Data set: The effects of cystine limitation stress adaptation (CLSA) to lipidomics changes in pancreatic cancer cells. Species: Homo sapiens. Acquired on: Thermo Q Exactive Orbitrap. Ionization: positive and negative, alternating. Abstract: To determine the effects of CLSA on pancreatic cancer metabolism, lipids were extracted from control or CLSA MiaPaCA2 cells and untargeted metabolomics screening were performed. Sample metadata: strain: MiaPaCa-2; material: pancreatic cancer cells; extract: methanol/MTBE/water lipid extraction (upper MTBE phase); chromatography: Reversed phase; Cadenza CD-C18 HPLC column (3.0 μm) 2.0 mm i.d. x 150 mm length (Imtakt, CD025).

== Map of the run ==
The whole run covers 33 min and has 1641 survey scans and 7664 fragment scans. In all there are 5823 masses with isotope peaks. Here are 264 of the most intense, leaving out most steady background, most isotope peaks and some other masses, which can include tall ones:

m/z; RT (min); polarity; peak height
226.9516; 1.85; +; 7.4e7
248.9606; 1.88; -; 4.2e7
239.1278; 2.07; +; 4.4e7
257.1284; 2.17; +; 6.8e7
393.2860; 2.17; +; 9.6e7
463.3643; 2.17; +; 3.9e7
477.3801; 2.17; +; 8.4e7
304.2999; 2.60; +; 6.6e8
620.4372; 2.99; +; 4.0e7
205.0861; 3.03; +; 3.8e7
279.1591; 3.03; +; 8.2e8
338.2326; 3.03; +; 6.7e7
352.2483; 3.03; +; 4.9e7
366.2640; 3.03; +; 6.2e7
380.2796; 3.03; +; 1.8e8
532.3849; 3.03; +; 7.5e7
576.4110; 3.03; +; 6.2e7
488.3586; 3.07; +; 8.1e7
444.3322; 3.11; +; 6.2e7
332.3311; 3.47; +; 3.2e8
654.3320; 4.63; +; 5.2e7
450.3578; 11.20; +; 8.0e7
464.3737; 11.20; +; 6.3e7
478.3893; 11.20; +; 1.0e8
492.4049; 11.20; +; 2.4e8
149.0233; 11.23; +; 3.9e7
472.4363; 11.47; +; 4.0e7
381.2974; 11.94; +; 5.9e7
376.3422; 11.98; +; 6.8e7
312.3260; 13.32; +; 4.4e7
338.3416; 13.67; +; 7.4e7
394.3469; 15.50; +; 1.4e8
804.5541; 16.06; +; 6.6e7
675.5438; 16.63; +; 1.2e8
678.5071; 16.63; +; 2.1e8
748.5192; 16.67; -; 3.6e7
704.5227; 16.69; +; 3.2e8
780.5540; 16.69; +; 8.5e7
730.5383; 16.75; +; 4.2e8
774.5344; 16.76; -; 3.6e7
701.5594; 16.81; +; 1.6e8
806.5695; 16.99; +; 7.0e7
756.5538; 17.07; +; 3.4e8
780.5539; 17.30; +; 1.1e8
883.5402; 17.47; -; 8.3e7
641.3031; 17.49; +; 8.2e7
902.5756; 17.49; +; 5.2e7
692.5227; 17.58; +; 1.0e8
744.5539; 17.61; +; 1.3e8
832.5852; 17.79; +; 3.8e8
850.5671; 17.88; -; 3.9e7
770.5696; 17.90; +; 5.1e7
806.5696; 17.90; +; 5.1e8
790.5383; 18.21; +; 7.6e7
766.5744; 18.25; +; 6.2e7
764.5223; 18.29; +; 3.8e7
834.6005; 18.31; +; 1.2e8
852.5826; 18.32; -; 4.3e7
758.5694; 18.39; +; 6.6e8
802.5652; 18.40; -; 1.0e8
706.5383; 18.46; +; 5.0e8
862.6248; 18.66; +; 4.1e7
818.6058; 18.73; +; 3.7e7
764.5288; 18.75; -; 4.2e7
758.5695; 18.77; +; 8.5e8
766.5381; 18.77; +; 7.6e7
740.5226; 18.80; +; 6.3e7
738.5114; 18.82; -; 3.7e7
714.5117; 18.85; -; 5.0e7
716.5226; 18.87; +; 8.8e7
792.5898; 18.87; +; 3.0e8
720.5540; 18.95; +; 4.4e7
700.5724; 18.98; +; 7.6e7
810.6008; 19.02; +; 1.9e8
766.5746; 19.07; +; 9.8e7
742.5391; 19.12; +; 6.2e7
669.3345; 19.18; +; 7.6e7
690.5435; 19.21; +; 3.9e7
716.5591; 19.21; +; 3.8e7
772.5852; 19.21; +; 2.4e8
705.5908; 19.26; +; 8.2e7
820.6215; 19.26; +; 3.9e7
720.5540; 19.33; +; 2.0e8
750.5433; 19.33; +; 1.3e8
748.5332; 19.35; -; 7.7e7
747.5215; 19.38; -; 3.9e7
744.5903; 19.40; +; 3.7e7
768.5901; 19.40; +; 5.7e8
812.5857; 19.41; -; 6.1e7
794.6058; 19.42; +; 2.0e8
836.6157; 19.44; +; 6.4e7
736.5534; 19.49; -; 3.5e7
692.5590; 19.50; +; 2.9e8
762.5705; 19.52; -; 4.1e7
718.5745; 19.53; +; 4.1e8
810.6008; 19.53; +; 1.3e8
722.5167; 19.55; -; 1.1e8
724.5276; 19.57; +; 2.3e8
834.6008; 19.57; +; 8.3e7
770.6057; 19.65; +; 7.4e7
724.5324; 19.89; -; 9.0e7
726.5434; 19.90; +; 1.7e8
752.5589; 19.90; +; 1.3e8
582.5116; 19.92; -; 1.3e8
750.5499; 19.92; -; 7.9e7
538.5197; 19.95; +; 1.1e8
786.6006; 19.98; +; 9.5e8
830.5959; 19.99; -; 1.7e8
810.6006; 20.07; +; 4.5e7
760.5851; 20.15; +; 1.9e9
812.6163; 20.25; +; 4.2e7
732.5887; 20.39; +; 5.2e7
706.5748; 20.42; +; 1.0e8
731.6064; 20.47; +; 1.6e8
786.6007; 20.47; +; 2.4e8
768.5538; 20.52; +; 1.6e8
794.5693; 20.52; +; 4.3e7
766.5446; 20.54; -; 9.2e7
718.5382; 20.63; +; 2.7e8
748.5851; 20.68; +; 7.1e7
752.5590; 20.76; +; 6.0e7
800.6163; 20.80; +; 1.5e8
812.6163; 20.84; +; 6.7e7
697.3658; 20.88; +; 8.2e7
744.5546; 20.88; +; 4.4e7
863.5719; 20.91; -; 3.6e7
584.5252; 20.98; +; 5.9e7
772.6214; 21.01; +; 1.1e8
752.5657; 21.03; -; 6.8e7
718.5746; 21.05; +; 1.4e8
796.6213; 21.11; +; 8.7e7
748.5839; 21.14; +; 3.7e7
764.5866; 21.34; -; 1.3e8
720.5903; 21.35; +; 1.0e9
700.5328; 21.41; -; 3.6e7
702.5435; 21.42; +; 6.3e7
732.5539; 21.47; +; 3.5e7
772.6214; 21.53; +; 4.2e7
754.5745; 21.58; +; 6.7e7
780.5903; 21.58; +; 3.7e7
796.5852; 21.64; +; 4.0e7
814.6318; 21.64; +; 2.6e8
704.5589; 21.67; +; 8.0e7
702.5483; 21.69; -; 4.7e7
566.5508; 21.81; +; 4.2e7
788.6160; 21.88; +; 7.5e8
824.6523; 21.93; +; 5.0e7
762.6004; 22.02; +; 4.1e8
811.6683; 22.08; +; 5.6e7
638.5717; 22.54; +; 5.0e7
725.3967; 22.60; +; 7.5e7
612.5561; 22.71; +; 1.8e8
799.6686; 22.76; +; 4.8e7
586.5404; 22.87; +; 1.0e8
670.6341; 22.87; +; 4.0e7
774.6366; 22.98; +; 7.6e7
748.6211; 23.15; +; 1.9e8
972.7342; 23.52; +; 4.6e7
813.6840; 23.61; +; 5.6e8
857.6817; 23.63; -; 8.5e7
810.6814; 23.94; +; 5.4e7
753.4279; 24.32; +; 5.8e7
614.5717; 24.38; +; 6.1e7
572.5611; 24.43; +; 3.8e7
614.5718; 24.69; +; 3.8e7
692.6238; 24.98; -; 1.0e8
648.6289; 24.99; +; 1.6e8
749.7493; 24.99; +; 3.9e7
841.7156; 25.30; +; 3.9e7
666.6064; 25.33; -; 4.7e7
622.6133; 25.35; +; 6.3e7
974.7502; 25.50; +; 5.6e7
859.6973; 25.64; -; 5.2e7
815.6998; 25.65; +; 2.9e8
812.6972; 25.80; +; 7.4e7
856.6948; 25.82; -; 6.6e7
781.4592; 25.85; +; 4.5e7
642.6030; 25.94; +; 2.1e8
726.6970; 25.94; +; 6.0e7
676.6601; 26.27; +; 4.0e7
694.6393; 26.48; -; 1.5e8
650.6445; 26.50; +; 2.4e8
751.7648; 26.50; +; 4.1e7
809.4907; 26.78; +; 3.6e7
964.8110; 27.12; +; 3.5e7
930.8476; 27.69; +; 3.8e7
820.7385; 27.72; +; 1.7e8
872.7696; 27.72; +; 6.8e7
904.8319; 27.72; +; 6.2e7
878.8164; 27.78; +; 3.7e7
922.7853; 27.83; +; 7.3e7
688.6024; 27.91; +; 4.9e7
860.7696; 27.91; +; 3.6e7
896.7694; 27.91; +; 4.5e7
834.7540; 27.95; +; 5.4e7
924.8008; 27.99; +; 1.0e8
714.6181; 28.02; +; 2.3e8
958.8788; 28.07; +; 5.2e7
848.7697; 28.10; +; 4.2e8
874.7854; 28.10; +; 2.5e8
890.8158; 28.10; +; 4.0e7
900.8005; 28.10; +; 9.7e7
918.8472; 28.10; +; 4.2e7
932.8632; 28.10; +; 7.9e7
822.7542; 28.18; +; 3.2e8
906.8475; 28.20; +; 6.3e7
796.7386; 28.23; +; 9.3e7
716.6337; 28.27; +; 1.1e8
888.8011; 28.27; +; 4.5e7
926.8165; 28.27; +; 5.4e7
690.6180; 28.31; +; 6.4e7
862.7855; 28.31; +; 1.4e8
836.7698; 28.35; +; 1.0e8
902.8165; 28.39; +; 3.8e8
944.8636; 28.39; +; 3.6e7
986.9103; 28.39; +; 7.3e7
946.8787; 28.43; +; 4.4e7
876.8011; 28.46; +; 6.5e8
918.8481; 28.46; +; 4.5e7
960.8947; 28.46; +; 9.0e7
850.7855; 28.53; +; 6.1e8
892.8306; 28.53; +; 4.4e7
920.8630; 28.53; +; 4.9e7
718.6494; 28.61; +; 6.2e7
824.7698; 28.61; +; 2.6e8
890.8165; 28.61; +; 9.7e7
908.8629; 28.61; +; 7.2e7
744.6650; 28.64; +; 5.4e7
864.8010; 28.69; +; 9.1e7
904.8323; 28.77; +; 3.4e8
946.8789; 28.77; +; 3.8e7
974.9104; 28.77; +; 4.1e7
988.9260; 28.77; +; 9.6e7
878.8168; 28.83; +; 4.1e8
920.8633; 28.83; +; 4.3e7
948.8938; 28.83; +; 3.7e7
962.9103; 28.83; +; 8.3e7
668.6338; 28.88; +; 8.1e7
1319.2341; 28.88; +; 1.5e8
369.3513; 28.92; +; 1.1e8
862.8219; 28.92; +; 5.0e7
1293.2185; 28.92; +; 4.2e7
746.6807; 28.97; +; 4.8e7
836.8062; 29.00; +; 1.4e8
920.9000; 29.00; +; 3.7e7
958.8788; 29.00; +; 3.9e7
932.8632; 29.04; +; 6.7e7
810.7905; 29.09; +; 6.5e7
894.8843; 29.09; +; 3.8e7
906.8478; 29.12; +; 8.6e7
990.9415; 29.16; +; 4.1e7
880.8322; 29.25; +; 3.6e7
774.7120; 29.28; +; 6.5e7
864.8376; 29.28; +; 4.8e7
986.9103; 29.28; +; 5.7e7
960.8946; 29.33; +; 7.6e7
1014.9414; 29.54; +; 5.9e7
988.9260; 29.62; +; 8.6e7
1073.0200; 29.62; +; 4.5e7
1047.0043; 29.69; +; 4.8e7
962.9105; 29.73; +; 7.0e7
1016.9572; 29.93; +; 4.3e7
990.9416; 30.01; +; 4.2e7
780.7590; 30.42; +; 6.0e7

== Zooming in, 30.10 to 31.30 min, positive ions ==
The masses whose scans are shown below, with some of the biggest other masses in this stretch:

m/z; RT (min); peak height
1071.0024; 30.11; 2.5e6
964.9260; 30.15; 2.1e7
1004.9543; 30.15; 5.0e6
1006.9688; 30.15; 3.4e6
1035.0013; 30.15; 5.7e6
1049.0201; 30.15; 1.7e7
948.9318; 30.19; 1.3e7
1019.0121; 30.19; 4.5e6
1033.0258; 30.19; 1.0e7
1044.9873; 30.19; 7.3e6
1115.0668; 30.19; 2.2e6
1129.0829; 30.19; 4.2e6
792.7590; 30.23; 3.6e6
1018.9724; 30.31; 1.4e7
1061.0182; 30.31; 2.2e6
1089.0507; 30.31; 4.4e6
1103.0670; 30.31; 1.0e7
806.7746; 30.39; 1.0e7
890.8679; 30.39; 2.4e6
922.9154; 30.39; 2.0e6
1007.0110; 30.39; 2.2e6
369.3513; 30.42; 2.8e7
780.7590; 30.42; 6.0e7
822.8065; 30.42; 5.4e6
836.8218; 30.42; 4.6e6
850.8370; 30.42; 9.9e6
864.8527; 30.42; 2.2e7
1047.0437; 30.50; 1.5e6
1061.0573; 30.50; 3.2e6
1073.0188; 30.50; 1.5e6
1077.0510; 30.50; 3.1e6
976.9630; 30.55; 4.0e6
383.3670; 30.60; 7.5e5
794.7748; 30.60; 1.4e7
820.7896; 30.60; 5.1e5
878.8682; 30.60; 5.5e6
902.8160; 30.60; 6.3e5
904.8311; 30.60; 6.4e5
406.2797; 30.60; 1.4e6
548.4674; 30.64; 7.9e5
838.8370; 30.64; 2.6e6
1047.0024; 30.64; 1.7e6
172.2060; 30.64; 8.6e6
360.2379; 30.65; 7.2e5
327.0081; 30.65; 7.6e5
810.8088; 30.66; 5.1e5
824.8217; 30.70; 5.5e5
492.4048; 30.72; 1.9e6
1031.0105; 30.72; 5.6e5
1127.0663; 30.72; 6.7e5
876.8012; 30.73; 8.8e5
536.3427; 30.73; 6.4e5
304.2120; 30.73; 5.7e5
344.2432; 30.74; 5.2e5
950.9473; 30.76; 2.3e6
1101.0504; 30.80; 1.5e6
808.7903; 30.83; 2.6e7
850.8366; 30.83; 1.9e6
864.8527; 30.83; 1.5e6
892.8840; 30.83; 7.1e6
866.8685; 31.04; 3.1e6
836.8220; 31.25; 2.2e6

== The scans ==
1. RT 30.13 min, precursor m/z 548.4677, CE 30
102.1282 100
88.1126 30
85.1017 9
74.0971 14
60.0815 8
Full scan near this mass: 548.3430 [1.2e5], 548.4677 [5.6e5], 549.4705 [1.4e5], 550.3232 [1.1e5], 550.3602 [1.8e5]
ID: Fragments with one fitting formula: 102.1282 C6H16N+, 88.1126 C5H14N+, 85.1017 C6H13+, 74.0971 C4H12N+, 60.0815 C3H10N+. Candidate ion formulas, none certain: C34H62NO4+ 0.90.

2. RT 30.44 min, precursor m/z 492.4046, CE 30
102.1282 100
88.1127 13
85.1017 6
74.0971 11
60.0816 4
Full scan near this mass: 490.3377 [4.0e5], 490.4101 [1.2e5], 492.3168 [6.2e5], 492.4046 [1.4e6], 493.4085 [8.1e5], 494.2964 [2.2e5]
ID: Ion formula probably C30H54NO4+. Estimated probability 0.80.
Peak formulas, by exact mass:
m/z 85.1017 C6H13+

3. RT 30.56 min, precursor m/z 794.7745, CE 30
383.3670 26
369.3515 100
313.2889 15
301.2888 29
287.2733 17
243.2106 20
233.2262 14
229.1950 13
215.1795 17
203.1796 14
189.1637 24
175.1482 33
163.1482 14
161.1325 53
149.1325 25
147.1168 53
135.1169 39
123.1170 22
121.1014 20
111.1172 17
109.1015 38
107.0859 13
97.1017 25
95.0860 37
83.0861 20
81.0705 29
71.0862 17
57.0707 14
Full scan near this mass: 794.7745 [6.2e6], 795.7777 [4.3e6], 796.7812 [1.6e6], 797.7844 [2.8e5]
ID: Ion formula probably C54H100NO2+. Estimated probability 0.51.
Peak formulas, by exact mass:
m/z 383.3670 C28H47+
m/z 369.3515 C27H45+
m/z 313.2889 C23H37+
m/z 301.2888 C22H37+
m/z 287.2733 C21H35+
m/z 243.2106 C18H27+
m/z 233.2262 C17H29+
m/z 229.1950 C17H25+
m/z 215.1795 C16H23+
m/z 203.1796 C15H23+
m/z 189.1637 C14H21+
m/z 175.1482 C13H19+
m/z 163.1482 C12H19+
m/z 161.1325 C12H17+
m/z 149.1325 C11H17+
m/z 147.1168 C11H15+
m/z 135.1169 C10H15+
m/z 123.1170 C9H15+
m/z 121.1014 C9H13+
m/z 111.1172 C8H15+
m/z 109.1015 C8H13+
m/z 107.0859 C8H11+
m/z 97.1017 C7H13+
m/z 95.0860 C7H11+
m/z 83.0861 C6H11+
m/z 81.0705 C6H9+
m/z 71.0862 C5H11+
m/z 57.0707 C4H9+

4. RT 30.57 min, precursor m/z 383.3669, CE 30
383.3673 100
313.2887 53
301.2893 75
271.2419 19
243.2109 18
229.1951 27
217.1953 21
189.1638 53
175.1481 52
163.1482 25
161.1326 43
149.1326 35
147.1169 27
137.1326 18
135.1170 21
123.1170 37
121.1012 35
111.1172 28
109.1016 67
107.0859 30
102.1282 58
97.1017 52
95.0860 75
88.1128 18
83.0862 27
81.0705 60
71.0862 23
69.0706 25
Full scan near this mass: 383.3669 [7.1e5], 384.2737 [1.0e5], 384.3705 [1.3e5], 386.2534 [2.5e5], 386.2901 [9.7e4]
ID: Elutes with scan 3, whose fragments include this mass, so it may be a piece broken off in the ion source. Without that clue: The ion is C28H47+. Estimated probability 0.95.
Peak formulas, by exact mass:
m/z 383.3673 C28H47+ (precursor)
m/z 313.2887 C23H37+ loss of C5H10
m/z 301.2893 C22H37+ loss of C6H10
m/z 271.2419 C20H31+ loss of C8H16
m/z 243.2109 C18H27+ loss of C10H20
m/z 229.1951 C17H25+ loss of C11H22
m/z 217.1953 C16H25+ loss of C12H22
m/z 189.1638 C14H21+ loss of C14H26
m/z 175.1481 C13H19+
m/z 163.1482 C12H19+
m/z 161.1326 C12H17+
m/z 149.1326 C11H17+
m/z 147.1169 C11H15+
m/z 137.1326 C10H17+
m/z 135.1170 C10H15+
m/z 123.1170 C9H15+
m/z 121.1012 C9H13+
m/z 111.1172 C8H15+
m/z 109.1016 C8H13+
m/z 107.0859 C8H11+
m/z 97.1017 C7H13+
m/z 95.0860 C7H11+
m/z 83.0862 C6H11+
m/z 81.0705 C6H9+
m/z 71.0862 C5H11+
m/z 69.0706 C5H9+

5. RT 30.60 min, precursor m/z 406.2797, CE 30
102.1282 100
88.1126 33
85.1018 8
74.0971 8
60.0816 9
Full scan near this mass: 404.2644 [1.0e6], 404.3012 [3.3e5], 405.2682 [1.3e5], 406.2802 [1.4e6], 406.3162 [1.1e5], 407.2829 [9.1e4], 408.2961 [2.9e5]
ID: Ion formula probably C20H40NO7+. This ion alone may not settle the call. Estimated probability 0.67.
Peak formulas, by exact mass:
m/z 102.1282 C6H16N+
m/z 88.1126 C5H14N+
m/z 85.1018 C6H13+
m/z 74.0971 C4H12N+
m/z 60.0816 C3H10N+

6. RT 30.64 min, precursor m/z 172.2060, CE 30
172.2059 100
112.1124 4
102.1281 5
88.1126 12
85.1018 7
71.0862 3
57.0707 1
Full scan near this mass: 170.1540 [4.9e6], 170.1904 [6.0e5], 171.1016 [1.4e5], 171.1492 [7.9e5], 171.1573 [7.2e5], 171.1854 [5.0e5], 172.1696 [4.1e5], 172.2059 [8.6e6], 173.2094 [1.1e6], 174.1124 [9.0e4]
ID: Ion C11H26N+, likely [M+H]+ of C11H25N; structure open. Estimated probability 0.98. Likely class: Organonitrogen compounds.
Peak formulas, by exact mass:
m/z 172.2059 C11H26N+ (precursor)
m/z 102.1281 C6H16N+ loss of C5H10
m/z 88.1126 C5H14N+ loss of C6H12
m/z 85.1018 C6H13+ loss of C5H13N
m/z 71.0862 C5H11+ loss of C6H15N
m/z 57.0707 C4H9+ loss of C7H17N
Possible structures for C11H25N [M+H]+ (probability):
3-methyl-N-pentan-2-ylpentan-2-amine, CCCC(C)NC(C)C(C)CC, p=0.17
other, p=0.83

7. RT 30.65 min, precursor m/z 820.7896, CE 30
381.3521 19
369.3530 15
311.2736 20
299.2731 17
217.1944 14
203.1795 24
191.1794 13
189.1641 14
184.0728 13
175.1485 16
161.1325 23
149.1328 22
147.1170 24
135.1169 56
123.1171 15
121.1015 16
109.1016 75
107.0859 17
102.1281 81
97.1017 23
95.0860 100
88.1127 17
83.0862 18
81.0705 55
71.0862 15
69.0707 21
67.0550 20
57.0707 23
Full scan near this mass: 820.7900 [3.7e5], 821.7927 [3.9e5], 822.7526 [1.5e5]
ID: Fragments with one fitting formula: 161.1325 C12H17+, 149.1328 C11H17+, 147.1170 C11H15+, 135.1169 C10H15+, 123.1171 C9H15+, 121.1015 C9H13+, 109.1016 C8H13+, 107.0859 C8H11+, 102.1281 C6H16N+, 97.1017 C7H13+, 95.0860 C7H11+, 88.1127 C5H14N+, 83.0862 C6H11+, 81.0705 C6H9+, 71.0862 C5H11+, 69.0707 C5H9+, 67.0550 C5H7+, 57.0707 C4H9+.

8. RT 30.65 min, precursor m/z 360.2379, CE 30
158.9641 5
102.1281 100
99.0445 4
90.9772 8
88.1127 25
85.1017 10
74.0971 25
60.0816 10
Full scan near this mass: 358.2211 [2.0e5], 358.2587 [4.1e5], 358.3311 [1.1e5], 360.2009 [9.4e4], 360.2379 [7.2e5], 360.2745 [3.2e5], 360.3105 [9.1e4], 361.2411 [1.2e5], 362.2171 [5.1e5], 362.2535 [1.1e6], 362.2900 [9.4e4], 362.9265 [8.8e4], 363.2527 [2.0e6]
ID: Ion formula probably C18H34NO6+. This ion alone may not settle the call. Estimated probability 0.77.
Peak formulas, by exact mass:
m/z 102.1281 C6H16N+
m/z 99.0445 C5H7O2+
m/z 88.1127 C5H14N+
m/z 85.1017 C6H13+
m/z 74.0971 C4H12N+
m/z 60.0816 C3H10N+

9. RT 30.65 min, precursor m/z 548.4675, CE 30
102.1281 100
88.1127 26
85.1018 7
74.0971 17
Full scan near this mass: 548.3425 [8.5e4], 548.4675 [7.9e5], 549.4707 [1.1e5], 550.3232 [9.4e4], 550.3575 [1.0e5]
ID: Formula only (level 4): ion C34H62NO4+; adduct uncertain.
Peak formulas, by exact mass:
m/z 85.1018 C6H13+

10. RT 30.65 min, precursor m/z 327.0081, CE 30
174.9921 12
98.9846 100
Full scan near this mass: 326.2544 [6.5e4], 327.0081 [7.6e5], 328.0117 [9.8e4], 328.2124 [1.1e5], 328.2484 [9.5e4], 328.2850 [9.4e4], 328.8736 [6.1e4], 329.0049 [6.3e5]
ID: Ion formula probably C9H19Cl3O4P+.

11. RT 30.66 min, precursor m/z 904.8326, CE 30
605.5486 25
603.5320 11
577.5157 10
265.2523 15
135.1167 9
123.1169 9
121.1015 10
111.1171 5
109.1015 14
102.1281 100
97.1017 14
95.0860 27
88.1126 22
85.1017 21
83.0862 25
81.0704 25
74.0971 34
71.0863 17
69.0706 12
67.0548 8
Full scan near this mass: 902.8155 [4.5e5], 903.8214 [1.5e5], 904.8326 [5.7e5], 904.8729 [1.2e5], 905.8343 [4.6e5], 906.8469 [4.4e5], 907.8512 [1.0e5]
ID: The ion is C57H110NO6+. Estimated probability 0.96. Likely class: Glycerolipids.
Peak formulas, by exact mass:
m/z 605.5486 C39H73O4+
m/z 265.2523 C18H33O+
m/z 135.1167 C10H15+
m/z 123.1169 C9H15+
m/z 121.1015 C9H13+
m/z 111.1171 C8H15+
m/z 109.1015 C8H13+
m/z 97.1017 C7H13+
m/z 95.0860 C7H11+
m/z 85.1017 C6H13+
m/z 83.0862 C6H11+
m/z 81.0704 C6H9+
m/z 71.0863 C5H11+
m/z 69.0706 C5H9+
m/z 67.0548 C5H7+

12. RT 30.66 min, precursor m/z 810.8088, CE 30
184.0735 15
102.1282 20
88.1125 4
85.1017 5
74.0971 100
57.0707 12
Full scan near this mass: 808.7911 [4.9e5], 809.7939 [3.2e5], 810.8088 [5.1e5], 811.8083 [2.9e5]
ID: Fragments with one fitting formula: 102.1282 C6H16N+, 85.1017 C6H13+, 74.0971 C4H12N+, 57.0707 C4H9+.

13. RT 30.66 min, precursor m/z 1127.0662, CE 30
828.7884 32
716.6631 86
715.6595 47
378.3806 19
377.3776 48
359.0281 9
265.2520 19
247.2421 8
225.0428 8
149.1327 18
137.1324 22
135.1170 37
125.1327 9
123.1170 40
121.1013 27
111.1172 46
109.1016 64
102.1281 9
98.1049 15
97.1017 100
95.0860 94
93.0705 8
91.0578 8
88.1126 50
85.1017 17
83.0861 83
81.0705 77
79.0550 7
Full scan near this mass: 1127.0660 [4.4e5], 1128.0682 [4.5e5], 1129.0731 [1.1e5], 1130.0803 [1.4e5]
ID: Fragments with one fitting formula: 149.1327 C11H17+, 137.1324 C10H17+, 135.1170 C10H15+, 125.1327 C9H17+, 123.1170 C9H15+, 121.1013 C9H13+, 111.1172 C8H15+, 109.1016 C8H13+, 102.1281 C6H16N+, 97.1017 C7H13+, 95.0860 C7H11+, 93.0705 C7H9+, 88.1126 C5H14N+, 85.1017 C6H13+, 83.0861 C6H11+, 81.0705 C6H9+, 79.0550 C6H7+.

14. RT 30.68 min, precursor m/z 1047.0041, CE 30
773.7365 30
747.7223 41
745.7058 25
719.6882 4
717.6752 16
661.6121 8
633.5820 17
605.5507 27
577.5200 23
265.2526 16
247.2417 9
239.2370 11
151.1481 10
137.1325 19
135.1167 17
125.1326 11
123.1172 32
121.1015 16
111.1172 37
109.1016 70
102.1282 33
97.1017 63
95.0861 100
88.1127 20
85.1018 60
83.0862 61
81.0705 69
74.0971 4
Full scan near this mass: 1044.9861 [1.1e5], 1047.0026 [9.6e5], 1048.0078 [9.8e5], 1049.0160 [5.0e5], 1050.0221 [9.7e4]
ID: Ion formula probably C67H132NO6+. Estimated probability 0.87.
Peak formulas, by exact mass:
m/z 773.7365 C51H97O4+
m/z 747.7223 C49H95O4+
m/z 745.7058 C49H93O4+
m/z 717.6752 C47H89O4+
m/z 661.6121 C43H81O4+
m/z 633.5820 C41H77O4+
m/z 605.5507 C39H73O4+
m/z 577.5200 C37H69O4+
m/z 265.2526 C18H33O+
m/z 247.2417 C18H31+
m/z 239.2370 C16H31O+
m/z 151.1481 C11H19+
m/z 137.1325 C10H17+
m/z 135.1167 C10H15+
m/z 125.1326 C9H17+
m/z 123.1172 C9H15+
m/z 121.1015 C9H13+
m/z 111.1172 C8H15+
m/z 109.1016 C8H13+
m/z 97.1017 C7H13+
m/z 95.0861 C7H11+
m/z 85.1018 C6H13+
m/z 83.0862 C6H11+
m/z 81.0705 C6H9+

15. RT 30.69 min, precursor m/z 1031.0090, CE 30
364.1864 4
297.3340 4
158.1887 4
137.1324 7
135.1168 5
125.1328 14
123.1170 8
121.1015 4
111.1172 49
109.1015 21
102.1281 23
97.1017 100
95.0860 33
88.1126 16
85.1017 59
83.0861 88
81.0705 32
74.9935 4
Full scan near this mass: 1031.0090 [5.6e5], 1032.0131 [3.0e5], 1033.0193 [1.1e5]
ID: The ion is C67H132NO5+. Estimated probability 0.91. Likely class: Glycerolipids.
Peak formulas, by exact mass:
m/z 137.1324 C10H17+
m/z 135.1168 C10H15+
m/z 125.1328 C9H17+
m/z 123.1170 C9H15+
m/z 121.1015 C9H13+
m/z 111.1172 C8H15+
m/z 109.1015 C8H13+
m/z 97.1017 C7H13+
m/z 95.0860 C7H11+
m/z 85.1017 C6H13+
m/z 83.0861 C6H11+
m/z 81.0705 C6H9+

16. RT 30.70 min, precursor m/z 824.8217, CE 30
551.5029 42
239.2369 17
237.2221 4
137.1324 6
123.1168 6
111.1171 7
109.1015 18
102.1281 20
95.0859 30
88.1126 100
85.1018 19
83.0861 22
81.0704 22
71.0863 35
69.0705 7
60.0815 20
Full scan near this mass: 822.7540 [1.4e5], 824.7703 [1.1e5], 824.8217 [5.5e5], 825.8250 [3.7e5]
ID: Fragments with one fitting formula: 137.1324 C10H17+, 123.1168 C9H15+, 111.1171 C8H15+, 109.1015 C8H13+, 102.1281 C6H16N+, 95.0859 C7H11+, 88.1126 C5H14N+, 85.1018 C6H13+, 83.0861 C6H11+, 81.0704 C6H9+, 71.0863 C5H11+, 69.0705 C5H9+, 60.0815 C3H10N+.

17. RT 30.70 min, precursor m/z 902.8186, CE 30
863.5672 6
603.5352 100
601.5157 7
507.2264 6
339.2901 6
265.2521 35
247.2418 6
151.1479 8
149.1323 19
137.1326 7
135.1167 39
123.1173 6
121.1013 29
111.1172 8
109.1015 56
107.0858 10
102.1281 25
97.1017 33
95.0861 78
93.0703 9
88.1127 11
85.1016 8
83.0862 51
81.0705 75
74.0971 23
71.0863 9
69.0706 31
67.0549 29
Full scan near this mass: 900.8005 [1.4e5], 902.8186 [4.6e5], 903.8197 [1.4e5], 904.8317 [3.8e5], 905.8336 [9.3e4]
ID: The ion is C57H108NO6+. Estimated probability 1.00.
Peak formulas, by exact mass:
m/z 603.5352 C39H71O4+
m/z 339.2901 C21H39O3+
m/z 265.2521 C18H33O+
m/z 247.2418 C18H31+
m/z 151.1479 C11H19+
m/z 149.1323 C11H17+
m/z 137.1326 C10H17+
m/z 135.1167 C10H15+
m/z 123.1173 C9H15+
m/z 121.1013 C9H13+
m/z 111.1172 C8H15+
m/z 109.1015 C8H13+
m/z 107.0858 C8H11+
m/z 97.1017 C7H13+
m/z 95.0861 C7H11+
m/z 93.0703 C7H9+
m/z 85.1016 C6H13+
m/z 83.0862 C6H11+
m/z 81.0705 C6H9+
m/z 71.0863 C5H11+
m/z 69.0706 C5H9+
m/z 67.0549 C5H7+

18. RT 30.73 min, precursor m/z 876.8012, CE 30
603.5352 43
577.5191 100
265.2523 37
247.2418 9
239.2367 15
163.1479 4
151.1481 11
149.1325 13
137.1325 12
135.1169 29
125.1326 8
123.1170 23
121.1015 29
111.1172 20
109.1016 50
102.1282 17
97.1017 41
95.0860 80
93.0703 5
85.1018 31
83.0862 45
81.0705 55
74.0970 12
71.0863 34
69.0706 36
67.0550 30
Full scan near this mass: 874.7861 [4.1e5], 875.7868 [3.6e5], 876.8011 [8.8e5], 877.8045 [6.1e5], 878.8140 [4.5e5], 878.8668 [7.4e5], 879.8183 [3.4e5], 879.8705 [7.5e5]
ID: The ion is C55H106NO6+. Estimated probability 1.00. Likely class: Glycerolipids.
Peak formulas, by exact mass:
m/z 603.5352 C39H71O4+
m/z 577.5191 C37H69O4+
m/z 265.2523 C18H33O+
m/z 247.2418 C18H31+
m/z 239.2367 C16H31O+
m/z 163.1479 C12H19+
m/z 151.1481 C11H19+
m/z 149.1325 C11H17+
m/z 137.1325 C10H17+
m/z 135.1169 C10H15+
m/z 125.1326 C9H17+
m/z 123.1170 C9H15+
m/z 121.1015 C9H13+
m/z 111.1172 C8H15+
m/z 109.1016 C8H13+
m/z 97.1017 C7H13+
m/z 95.0860 C7H11+
m/z 93.0703 C7H9+
m/z 85.1018 C6H13+
m/z 83.0862 C6H11+
m/z 81.0705 C6H9+
m/z 71.0863 C5H11+
m/z 69.0706 C5H9+
m/z 67.0550 C5H7+

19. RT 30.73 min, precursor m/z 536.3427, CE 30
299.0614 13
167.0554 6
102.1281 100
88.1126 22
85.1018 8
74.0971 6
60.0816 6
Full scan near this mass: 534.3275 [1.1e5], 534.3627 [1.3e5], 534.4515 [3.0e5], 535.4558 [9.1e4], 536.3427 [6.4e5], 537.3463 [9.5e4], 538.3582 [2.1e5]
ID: Candidate ion formulas, none certain: C26H50NO10+ 0.75. Under C26H50NO10+: fragments: 167.0554 C5H11O6+, 85.1018 C6H13+.

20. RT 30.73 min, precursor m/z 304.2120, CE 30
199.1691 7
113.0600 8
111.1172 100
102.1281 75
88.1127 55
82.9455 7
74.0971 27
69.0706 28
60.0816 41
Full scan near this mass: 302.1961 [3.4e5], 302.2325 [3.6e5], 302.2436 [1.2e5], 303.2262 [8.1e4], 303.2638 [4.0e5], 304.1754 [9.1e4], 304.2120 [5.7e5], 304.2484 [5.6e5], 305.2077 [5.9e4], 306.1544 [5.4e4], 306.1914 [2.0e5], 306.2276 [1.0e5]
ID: Ion formula probably C15H30NO5+. This spectrum alone may not be enough to confirm it. Estimated probability 0.78. The spectrum may be mixed.
Peak formulas, by exact mass:
m/z 199.1691 C12H23O2+ loss of C3H7NO3
m/z 113.0600 C6H9O2+ loss of C9H21NO3
m/z 111.1172 C8H15+ loss of C7H15NO5
m/z 69.0706 C5H9+

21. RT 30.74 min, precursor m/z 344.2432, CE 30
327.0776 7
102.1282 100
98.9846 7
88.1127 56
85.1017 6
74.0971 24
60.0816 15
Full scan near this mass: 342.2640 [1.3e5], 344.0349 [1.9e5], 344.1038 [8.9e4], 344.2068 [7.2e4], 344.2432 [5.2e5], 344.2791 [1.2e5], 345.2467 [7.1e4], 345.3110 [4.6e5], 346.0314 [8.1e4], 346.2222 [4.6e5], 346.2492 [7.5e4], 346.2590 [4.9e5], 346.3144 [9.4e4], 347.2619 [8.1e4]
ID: Ion formula probably C18H34NO5+. Estimated probability 0.81.
Peak formulas, by exact mass:
m/z 102.1282 C6H16N+
m/z 88.1127 C5H14N+
m/z 85.1017 C6H13+
m/z 74.0971 C4H12N+
m/z 60.0816 C3H10N+

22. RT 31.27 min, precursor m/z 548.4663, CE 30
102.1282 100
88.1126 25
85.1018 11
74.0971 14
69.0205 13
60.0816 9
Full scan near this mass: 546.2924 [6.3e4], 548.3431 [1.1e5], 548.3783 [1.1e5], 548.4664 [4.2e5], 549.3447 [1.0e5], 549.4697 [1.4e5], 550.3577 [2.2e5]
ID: Fragments with one fitting formula: 102.1282 C6H16N+, 88.1126 C5H14N+, 85.1018 C6H13+, 74.0971 C4H12N+, 60.0816 C3H10N+. Candidate ion formulas, none certain: C34H62NO4+ 0.77.

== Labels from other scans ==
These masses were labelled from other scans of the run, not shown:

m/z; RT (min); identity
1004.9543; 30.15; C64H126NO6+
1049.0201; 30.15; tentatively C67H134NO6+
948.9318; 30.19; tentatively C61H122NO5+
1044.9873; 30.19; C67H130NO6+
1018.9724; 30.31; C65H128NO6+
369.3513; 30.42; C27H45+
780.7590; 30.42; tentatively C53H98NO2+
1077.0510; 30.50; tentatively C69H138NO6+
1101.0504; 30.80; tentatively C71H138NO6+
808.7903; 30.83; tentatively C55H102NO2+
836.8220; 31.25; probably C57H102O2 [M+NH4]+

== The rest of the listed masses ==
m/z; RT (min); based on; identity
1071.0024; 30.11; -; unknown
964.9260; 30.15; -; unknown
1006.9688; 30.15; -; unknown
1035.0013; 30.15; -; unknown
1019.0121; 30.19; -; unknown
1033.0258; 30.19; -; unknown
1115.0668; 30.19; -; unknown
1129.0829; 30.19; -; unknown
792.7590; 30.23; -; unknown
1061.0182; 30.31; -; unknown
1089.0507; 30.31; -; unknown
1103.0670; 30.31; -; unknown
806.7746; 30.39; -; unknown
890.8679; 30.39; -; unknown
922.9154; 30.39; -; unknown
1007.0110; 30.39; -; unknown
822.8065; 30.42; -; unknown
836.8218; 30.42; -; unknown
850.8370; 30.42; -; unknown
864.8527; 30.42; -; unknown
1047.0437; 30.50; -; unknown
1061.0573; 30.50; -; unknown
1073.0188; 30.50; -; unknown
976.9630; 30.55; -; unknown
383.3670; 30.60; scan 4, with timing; C28H47+, probably an in-source fragment of the molecule that gives 794.7748 (tentatively C54H100NO2+)
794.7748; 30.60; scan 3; tentatively C54H100NO2+
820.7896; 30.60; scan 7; unknown
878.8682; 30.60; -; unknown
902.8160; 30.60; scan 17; C57H108NO6+
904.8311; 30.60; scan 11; C57H110NO6+
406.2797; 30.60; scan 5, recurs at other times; tentatively C20H40NO7+ (perhaps background, or a peak's tail)
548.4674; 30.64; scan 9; C34H62NO4+
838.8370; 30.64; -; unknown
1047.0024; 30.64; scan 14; tentatively C67H132NO6+
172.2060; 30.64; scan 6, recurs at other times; probably C11H25N [M+H]+ (perhaps background, or a peak's tail)
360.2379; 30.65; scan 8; tentatively C18H34NO6+
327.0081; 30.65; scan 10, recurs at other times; tentatively C9H19Cl3O4P+ (perhaps background, or a peak's tail)
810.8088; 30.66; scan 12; unknown
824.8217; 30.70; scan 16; unknown
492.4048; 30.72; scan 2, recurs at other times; tentatively C30H54NO4+ (perhaps background, or a peak's tail)
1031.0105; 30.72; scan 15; C67H132NO5+
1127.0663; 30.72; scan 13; unknown
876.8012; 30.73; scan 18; C55H106NO6+
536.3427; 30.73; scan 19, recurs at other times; unknown (perhaps background, or a peak's tail)
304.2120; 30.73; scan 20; tentatively C15H30NO5+ (the spectrum may be mixed)
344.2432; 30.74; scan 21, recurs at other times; tentatively C18H34NO5+ (perhaps background, or a peak's tail)
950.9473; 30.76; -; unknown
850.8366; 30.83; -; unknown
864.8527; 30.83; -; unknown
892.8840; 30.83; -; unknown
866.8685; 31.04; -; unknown